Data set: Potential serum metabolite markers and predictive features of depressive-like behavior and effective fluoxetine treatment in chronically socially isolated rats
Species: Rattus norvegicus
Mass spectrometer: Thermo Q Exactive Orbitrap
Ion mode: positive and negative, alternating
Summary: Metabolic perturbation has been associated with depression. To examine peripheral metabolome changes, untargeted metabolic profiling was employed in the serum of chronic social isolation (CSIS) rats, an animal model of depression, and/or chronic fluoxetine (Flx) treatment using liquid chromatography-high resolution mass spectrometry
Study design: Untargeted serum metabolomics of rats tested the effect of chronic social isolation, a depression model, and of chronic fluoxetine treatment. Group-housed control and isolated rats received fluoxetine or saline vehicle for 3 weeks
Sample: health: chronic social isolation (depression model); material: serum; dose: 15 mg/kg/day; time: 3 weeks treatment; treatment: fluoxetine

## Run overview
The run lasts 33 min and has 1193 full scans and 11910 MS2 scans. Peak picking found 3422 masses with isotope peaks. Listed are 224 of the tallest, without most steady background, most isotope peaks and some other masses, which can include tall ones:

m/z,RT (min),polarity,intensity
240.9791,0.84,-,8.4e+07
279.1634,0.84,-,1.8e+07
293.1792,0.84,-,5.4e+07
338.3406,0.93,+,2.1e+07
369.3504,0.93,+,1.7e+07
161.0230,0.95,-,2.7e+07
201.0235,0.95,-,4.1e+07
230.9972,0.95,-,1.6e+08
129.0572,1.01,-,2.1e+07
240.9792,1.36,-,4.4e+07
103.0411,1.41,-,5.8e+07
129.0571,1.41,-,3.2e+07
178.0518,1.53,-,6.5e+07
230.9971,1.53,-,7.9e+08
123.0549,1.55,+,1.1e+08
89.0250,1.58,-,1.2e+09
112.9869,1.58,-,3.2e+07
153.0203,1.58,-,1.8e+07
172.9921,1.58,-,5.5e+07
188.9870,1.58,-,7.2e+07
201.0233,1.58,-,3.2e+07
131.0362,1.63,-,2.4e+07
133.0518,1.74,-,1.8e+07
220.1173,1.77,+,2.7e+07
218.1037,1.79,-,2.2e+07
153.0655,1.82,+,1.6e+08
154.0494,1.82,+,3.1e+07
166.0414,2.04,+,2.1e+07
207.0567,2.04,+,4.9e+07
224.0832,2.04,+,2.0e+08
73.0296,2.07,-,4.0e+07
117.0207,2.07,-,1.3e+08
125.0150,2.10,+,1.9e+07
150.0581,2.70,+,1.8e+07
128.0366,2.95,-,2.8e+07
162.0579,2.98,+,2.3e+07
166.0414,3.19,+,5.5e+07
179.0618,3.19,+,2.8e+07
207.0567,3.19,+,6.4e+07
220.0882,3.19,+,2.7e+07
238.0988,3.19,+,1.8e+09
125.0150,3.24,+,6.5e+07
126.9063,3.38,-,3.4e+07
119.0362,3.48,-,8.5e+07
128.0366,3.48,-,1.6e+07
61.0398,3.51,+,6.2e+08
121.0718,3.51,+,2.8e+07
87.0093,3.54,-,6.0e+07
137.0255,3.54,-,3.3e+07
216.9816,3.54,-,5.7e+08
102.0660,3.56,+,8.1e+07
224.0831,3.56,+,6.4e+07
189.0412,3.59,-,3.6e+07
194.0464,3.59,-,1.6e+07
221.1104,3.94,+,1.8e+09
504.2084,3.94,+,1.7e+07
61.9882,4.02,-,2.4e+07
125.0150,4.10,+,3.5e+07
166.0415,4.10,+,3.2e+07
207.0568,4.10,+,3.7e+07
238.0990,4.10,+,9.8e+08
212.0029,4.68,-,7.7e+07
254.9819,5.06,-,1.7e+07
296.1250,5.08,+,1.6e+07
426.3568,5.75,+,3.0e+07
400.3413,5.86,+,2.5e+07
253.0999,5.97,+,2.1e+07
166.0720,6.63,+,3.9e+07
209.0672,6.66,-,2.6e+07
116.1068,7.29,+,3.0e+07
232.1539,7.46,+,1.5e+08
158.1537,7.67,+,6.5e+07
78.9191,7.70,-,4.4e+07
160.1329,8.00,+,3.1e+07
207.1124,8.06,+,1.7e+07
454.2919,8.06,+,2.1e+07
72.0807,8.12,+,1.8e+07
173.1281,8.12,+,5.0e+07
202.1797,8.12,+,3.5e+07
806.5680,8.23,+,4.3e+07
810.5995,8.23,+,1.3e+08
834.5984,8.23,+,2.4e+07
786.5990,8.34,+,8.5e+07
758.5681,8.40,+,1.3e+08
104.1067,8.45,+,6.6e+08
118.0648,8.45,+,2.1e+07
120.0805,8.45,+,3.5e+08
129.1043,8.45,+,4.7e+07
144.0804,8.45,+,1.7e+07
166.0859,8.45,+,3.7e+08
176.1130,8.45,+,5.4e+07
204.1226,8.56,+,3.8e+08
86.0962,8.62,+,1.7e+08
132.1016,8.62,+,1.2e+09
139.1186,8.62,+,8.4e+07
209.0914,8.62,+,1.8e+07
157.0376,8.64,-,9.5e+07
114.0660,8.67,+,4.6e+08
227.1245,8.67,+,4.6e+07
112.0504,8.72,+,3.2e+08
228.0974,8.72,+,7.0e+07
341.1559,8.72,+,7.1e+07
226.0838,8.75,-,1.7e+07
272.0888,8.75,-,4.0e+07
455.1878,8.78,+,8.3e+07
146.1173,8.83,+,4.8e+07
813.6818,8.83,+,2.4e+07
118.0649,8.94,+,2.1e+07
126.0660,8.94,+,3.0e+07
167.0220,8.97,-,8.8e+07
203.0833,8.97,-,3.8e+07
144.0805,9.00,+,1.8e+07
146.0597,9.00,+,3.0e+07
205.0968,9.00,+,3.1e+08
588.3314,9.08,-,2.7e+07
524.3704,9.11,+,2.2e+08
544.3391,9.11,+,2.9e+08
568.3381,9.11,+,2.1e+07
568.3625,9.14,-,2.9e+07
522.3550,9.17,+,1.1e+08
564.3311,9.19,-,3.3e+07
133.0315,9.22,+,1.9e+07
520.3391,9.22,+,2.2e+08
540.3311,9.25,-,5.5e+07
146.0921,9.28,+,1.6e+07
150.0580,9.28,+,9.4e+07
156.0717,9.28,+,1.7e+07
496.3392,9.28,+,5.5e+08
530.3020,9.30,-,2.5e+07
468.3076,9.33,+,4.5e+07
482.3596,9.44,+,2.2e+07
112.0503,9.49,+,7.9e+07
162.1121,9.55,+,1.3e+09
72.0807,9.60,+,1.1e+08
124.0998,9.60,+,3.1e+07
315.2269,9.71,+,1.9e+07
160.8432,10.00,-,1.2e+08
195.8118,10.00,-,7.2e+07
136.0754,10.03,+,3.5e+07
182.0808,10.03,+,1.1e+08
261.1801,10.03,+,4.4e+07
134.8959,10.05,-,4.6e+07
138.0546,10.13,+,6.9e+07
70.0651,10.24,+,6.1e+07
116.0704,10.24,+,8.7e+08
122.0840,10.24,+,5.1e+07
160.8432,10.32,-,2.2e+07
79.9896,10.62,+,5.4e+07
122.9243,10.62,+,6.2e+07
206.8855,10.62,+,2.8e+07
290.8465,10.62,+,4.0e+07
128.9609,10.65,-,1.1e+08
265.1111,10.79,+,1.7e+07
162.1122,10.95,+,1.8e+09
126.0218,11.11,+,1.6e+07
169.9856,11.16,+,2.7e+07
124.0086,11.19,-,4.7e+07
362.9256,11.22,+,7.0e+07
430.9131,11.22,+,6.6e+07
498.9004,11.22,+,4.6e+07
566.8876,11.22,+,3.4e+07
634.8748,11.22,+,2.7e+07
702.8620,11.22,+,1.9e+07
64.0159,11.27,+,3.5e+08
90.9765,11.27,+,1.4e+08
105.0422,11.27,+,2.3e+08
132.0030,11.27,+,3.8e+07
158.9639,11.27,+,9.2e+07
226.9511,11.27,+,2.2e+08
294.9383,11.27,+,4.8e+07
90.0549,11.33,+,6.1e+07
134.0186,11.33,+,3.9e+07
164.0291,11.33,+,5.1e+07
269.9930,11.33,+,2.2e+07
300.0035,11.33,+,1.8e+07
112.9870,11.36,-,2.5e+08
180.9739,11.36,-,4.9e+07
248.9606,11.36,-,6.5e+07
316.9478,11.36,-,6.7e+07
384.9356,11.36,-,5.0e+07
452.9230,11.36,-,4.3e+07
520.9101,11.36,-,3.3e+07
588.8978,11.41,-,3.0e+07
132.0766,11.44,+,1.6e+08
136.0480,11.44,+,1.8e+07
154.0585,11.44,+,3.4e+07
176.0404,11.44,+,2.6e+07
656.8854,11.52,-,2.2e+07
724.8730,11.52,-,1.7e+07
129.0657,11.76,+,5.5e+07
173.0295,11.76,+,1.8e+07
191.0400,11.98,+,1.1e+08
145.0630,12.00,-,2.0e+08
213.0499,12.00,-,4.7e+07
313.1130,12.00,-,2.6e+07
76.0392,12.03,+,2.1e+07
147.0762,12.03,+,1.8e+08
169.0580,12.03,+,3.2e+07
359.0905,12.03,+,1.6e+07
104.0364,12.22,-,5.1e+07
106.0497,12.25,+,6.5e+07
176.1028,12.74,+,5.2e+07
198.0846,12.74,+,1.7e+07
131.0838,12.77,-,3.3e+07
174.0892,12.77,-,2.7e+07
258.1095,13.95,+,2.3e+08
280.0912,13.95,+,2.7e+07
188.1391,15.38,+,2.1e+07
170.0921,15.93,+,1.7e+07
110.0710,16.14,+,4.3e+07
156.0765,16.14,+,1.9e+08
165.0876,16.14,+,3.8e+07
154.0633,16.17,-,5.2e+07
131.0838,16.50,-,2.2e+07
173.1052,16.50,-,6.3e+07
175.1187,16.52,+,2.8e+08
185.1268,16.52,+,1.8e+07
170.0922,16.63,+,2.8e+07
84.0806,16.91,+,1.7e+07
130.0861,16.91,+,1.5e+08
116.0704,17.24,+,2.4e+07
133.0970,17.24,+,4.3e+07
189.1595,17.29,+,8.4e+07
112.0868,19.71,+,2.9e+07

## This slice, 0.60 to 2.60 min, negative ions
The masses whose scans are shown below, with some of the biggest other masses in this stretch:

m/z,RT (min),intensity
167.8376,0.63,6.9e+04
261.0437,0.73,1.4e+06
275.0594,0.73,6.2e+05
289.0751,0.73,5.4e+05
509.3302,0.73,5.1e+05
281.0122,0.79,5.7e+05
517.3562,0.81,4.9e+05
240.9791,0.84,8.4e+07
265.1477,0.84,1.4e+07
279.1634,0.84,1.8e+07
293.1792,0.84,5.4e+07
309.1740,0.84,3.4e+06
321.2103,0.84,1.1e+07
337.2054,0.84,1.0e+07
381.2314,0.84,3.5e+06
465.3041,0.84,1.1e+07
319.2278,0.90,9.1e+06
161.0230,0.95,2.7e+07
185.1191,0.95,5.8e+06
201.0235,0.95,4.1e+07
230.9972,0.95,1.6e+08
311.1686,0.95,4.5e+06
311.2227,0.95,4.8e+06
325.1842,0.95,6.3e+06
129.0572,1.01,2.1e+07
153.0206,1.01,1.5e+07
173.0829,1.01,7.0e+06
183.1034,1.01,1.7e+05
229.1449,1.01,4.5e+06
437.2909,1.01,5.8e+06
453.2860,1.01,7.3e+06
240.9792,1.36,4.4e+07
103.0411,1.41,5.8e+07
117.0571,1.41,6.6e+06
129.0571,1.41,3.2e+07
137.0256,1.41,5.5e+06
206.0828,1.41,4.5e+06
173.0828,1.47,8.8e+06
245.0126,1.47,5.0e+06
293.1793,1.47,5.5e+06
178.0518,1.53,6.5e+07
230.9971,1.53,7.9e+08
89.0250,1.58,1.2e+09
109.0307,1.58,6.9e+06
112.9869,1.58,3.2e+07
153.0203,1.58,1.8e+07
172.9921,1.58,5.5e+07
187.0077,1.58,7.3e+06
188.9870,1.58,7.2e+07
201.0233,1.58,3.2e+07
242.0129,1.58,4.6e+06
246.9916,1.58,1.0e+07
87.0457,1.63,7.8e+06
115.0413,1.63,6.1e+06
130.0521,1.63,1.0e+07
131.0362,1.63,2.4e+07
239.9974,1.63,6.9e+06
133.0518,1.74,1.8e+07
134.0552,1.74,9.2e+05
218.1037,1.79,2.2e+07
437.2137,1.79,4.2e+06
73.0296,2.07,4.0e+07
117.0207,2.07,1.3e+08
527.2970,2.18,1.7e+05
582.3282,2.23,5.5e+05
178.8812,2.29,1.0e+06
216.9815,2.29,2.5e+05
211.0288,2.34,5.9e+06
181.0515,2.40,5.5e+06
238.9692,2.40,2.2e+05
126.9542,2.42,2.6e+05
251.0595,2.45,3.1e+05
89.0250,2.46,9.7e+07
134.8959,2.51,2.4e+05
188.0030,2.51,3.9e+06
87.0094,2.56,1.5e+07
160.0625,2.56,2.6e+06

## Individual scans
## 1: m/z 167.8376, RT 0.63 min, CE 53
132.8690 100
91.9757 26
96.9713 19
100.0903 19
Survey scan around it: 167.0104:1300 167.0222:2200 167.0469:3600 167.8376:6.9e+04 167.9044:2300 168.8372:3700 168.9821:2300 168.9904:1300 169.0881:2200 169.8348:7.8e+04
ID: Likely inorganic or metal-containing ion. (p = 0.65)

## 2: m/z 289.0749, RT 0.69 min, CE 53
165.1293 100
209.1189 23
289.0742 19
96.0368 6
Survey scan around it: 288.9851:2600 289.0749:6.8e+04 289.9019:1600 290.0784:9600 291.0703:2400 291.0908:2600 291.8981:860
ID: Neutral losses: SO3 to 209.1189. Best ion formula, uncertain: C12H17O6S-. (p = 0.77)

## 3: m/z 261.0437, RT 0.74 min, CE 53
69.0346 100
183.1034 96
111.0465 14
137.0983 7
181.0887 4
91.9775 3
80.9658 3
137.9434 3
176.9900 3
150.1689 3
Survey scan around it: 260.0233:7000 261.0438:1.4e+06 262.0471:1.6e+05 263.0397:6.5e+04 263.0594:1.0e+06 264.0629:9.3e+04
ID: Best ion formula, uncertain: C10H13O6S-. This scan alone may not settle the call.

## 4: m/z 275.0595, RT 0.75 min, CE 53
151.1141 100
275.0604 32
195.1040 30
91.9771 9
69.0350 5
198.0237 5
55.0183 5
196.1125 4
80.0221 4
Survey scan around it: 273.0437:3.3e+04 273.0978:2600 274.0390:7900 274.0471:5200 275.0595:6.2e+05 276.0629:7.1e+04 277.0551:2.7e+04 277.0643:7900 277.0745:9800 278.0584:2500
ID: Neutral losses: SO3 to 195.1040. Best ion formula, uncertain: C11H15O6S-. This scan alone may not settle the call. (p = 0.80)

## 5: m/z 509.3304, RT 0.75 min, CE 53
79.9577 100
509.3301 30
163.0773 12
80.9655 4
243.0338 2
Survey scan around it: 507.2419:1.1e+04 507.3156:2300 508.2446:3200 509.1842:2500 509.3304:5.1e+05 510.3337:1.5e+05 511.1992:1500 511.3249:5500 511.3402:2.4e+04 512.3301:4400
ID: Ion C29H49O5S-, likely [M-H]- of C29H50O5S; structure open. (p = 0.87).
Ranked candidates for C29H50O5S [M-H]-:
Cc1c(C)c2c(c(C)c1OS(=O)(=O)O)CCC(C)(CCCC(C)CCCC(C)CCCC(C)C)O2 (in silico): 0.21
not listed: 0.79

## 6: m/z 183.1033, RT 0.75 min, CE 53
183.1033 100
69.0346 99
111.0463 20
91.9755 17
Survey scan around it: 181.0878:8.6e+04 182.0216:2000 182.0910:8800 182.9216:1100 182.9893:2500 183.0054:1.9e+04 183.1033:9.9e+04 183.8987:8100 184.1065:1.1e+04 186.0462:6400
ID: Best ion formula, uncertain: C10H15O3-. (p = 0.88)

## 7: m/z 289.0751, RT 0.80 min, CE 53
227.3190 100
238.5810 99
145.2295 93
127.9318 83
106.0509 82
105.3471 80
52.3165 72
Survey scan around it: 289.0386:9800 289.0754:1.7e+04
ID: Best ion formula, uncertain: C12H17O6S-. This scan alone may not settle the call. Some main peaks are unassigned, so the spectrum may be mixed.

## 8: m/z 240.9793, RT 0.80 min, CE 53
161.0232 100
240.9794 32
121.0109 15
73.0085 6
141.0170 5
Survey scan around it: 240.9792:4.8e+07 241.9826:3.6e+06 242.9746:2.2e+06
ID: Neutral losses: SO3 to 161.0232. Ion C7H4F3O4S-, likely [M-H]- of C7H5F3O4S; structure open. (p = 0.72)

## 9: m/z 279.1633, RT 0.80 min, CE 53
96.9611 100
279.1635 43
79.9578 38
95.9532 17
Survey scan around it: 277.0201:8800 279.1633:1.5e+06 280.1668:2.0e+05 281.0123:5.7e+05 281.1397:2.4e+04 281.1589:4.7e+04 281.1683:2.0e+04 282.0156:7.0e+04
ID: Reads as calcium adduct ion (CaC15H27O2-). (p = 0.83)

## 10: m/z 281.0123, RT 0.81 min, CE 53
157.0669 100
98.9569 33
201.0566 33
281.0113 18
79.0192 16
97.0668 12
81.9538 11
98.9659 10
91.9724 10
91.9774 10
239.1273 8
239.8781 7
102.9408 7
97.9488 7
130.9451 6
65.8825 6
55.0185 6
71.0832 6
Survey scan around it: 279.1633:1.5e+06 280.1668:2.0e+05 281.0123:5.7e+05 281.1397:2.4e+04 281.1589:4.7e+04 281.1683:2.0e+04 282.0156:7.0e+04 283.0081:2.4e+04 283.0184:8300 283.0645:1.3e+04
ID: Neutral losses: SO3 to 201.0566. Best ion formula, uncertain: C12H9O6S-. (p = 0.65)

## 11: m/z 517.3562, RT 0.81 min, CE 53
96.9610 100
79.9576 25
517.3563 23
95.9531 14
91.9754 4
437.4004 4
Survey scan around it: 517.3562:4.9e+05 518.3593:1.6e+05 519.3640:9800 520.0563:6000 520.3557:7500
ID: Best ion formula, uncertain: C28H53O6S-. (p = 0.58)

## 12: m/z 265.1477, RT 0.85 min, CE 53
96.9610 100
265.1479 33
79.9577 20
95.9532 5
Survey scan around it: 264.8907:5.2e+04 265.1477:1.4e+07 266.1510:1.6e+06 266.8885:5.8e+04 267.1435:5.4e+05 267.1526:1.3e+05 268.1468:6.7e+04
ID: [M-H]- of C12H26O4S; a weak lead is Dodecyl sulfate, CCCCCCCCCCCCOS(=O)(=O)O or something close to it. (p = 0.61) Likely class: Organic sulfuric acids and derivatives.

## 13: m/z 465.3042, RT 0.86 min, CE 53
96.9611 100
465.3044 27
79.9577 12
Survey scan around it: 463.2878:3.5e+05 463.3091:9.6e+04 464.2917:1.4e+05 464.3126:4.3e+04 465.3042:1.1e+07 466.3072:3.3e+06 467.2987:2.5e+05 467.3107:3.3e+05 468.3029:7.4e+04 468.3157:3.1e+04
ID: Likely cholesterol sulfate, CC(C)CCCC(C)C1CCC2C3CC=C4CC(OS(=O)(=O)O)CCC4(C)C3CCC12C or a close isomer (C27H46O4S, [M-H]-). (p = 0.84). Likely class: Steroids and steroid derivatives.
Ranked candidates for C27H46O4S [M-H]-:
cholesterol sulfate, CC(C)CCCC(C)C1CCC2C3CC=C4CC(OS(=O)(=O)O)CCC4(C)C3CCC12C: 0.32
not listed: 0.68

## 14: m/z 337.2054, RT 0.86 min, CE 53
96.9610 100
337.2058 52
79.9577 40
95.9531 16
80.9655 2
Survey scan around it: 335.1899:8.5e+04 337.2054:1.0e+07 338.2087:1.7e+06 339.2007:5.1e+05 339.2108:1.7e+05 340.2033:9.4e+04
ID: [M-H]- of C16H34O5S; a weak lead is 2-tetradecoxyethyl hydrogen sulfate, CCCCCCCCCCCCCCOCCOS(=O)(=O)O or something close to it. (p = 0.66)

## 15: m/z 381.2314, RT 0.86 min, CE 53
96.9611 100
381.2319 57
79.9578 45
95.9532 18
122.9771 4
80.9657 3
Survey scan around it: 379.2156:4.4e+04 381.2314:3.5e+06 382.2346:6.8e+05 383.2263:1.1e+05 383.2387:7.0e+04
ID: [M-H]- of C18H38O6S; a weak lead is 2-(2-tetradecoxyethoxy)ethyl hydrogen sulfate, CCCCCCCCCCCCCCOCCOCCOS(=O)(=O)O or something close to it. (p = 0.59)

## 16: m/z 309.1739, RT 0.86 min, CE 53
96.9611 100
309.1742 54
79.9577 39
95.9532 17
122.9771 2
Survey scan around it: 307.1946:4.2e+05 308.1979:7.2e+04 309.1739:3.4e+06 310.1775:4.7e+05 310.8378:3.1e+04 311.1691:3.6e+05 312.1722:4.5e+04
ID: [M-H]- of C14H30O5S; a weak lead is C12-ae1s (tentative), CCCCCCCCCCCCOCCOS(=O)(=O)O or something close to it. (p = 0.64)

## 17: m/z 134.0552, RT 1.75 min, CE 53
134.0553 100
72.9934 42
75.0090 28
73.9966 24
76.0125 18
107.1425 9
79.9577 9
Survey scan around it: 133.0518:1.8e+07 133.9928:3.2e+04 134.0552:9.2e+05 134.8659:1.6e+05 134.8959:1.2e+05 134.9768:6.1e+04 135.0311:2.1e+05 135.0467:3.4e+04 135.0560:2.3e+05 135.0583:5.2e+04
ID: No confident formula. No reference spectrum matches.

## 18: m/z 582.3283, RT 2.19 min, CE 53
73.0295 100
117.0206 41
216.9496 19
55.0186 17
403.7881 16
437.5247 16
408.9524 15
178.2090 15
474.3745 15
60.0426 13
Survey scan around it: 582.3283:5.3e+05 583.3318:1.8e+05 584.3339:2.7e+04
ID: No confident formula. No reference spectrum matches.

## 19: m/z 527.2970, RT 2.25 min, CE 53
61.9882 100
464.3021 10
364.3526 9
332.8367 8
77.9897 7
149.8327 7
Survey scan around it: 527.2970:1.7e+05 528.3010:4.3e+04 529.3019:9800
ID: Tentative formulas, best first: C26H43N2O9-, score 0.13. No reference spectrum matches.

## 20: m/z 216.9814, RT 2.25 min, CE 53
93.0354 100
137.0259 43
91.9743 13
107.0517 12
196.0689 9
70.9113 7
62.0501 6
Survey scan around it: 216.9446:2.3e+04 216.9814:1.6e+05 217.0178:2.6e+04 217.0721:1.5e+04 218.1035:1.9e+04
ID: Neutral losses: SO3 to 137.0259. Best ion formula, uncertain: C7H5O6S-. (p = 0.79)

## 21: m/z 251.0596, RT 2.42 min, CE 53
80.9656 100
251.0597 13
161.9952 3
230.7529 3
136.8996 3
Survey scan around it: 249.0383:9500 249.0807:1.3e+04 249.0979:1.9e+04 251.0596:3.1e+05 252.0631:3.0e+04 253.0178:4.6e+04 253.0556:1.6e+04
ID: Ion C9H15O6S-, likely [M-H]- of C9H16O6S; structure open. This scan alone may not settle the call. (p = 0.90)

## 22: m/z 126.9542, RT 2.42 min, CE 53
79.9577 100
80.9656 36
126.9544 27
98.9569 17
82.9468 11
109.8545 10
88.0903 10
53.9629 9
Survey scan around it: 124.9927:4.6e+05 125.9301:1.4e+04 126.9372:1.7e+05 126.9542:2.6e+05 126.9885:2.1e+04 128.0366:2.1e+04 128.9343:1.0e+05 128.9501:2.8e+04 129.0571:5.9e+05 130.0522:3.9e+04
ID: Likely inorganic or metal-containing ion. (p = 0.80)

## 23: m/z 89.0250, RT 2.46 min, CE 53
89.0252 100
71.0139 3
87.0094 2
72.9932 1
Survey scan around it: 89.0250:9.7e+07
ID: Neutral losses: H2O to 71.0139. Ion C3H5O3-, likely [M-H]- of C3H6O3; structure open. (p = 0.84).
Ranked candidates for C3H6O3 [M-H]-:
Lactic acid, CC(O)C(=O)O: 0.12
1,1-dihydroxypropan-2-one, CC(=O)C(O)O: 0.08
Dihydroxyacetone, O=C(CO)CO: 0.06
prop-2-ene-1,1,2-triol, C=C(O)C(O)O: 0.05
3,3-dihydroxypropanal, O=CCC(O)O: 0.04
not listed: 0.65

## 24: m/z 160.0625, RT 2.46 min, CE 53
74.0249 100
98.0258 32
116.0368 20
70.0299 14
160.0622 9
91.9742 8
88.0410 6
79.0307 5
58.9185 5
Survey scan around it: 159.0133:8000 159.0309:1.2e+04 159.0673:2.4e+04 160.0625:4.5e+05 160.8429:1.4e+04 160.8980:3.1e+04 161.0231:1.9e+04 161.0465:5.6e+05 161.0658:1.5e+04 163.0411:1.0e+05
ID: No confident formula. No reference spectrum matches.

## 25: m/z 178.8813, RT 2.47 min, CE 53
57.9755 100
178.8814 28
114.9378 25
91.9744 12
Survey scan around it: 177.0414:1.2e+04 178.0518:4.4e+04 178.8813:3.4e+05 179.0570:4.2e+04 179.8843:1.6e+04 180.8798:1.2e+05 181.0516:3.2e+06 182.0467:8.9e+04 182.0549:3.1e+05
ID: Likely inorganic or metal-containing ion. This scan alone may not settle the call. (p = 0.78)

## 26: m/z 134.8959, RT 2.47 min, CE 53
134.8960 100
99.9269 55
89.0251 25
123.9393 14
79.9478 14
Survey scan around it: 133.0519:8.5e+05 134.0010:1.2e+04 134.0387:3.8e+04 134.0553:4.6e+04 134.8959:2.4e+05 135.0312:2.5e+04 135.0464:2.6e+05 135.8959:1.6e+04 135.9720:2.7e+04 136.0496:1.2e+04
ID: Likely inorganic or metal-containing ion. (p = 0.65) The spectrum may be mixed.

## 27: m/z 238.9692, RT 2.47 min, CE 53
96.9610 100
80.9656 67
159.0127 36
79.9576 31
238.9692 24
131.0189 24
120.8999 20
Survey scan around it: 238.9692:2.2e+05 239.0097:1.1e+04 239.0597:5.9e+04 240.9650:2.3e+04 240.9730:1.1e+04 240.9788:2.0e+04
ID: Likely inorganic or metal-containing ion. (p = 0.80)

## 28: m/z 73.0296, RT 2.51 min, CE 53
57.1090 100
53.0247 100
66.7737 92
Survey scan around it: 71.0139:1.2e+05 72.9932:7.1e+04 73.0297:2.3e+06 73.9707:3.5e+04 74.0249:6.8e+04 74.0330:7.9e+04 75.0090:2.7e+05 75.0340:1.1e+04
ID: Best ion formula, uncertain: C3H5O2-. This scan alone may not settle the call. Some main peaks are unassigned, so the spectrum may be mixed.

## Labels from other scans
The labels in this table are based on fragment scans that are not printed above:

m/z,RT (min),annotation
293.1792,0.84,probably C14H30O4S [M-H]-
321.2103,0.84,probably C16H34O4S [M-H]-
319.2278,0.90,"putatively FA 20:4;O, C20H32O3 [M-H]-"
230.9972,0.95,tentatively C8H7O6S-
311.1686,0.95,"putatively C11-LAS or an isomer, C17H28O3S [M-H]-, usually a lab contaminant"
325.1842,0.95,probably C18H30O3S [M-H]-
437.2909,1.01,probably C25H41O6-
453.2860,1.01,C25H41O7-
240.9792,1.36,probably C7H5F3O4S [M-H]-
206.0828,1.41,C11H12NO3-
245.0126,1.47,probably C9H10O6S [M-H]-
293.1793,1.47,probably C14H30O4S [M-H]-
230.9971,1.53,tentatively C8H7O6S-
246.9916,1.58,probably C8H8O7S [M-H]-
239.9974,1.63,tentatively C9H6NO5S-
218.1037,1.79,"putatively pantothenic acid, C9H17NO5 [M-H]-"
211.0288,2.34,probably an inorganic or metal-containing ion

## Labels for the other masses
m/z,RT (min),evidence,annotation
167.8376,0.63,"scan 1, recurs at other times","probably an inorganic or metal-containing ion (perhaps background, or a peak's tail)"
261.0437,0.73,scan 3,tentatively C10H13O6S-
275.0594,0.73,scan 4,tentatively C11H15O6S-
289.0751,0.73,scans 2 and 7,tentatively C12H17O6S-
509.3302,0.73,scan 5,probably C29H50O5S [M-H]-
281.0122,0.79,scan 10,tentatively C12H9O6S-
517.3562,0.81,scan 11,tentatively C28H53O6S-
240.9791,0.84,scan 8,probably C7H5F3O4S [M-H]-
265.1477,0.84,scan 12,"tentatively Dodecyl sulfate or an isomer, C12H26O4S [M-H]-, usually a lab contaminant"
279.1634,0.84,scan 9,probably a calcium adduct ion
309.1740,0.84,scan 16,"tentatively C12-ae1s (tentative) or an isomer, C14H30O5S [M-H]-, usually a lab contaminant"
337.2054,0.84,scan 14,"tentatively 2-tetradecoxyethyl hydrogen sulfate or an isomer, C16H34O5S [M-H]-, usually a lab contaminant"
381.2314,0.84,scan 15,"tentatively 2-(2-tetradecoxyethoxy)ethyl hydrogen sulfate or an isomer, C18H38O6S [M-H]-, usually a lab contaminant"
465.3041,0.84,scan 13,"likely cholesterol sulfate or an isomer, C27H46O4S [M-H]-"
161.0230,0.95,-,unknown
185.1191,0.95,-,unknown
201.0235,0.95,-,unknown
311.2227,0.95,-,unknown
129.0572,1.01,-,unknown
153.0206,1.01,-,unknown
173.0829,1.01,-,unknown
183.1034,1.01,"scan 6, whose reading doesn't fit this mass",unknown
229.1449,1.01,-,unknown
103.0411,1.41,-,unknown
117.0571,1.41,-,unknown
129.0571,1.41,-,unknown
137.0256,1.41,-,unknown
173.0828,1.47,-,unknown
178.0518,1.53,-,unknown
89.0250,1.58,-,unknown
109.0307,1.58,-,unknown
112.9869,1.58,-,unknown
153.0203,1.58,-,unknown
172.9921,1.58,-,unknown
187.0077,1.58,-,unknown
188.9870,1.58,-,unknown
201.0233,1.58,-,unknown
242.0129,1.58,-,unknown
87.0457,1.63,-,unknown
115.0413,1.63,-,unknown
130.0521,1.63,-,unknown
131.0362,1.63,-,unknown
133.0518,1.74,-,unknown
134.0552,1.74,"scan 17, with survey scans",probably an isotope peak of 133.0518
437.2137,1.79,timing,probably [2M-H]- of the molecule that gives 218.1037 (putatively pantothenic acid)
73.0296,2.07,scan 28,tentatively C3H5O2- (the spectrum may be mixed)
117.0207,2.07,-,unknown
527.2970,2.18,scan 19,unknown
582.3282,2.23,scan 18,unknown
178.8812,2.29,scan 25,probably an inorganic or metal-containing ion
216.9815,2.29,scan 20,tentatively C7H5O6S-
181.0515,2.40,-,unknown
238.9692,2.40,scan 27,probably an inorganic or metal-containing ion
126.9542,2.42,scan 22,probably an inorganic or metal-containing ion
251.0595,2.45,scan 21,probably C9H16O6S [M-H]-
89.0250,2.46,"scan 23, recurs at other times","probably C3H6O3 [M-H]- (perhaps background, or a peak's tail)"
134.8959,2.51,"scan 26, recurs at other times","probably an inorganic or metal-containing ion (perhaps background, or a peak's tail)"
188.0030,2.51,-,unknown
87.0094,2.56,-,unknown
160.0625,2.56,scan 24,unknown

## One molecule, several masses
- At 1.79 min, 2 masses probably come from one molecule, putatively pantothenic acid (C9H17NO5): 218.1037 [M-H]- and 437.2137 [2M-H]-.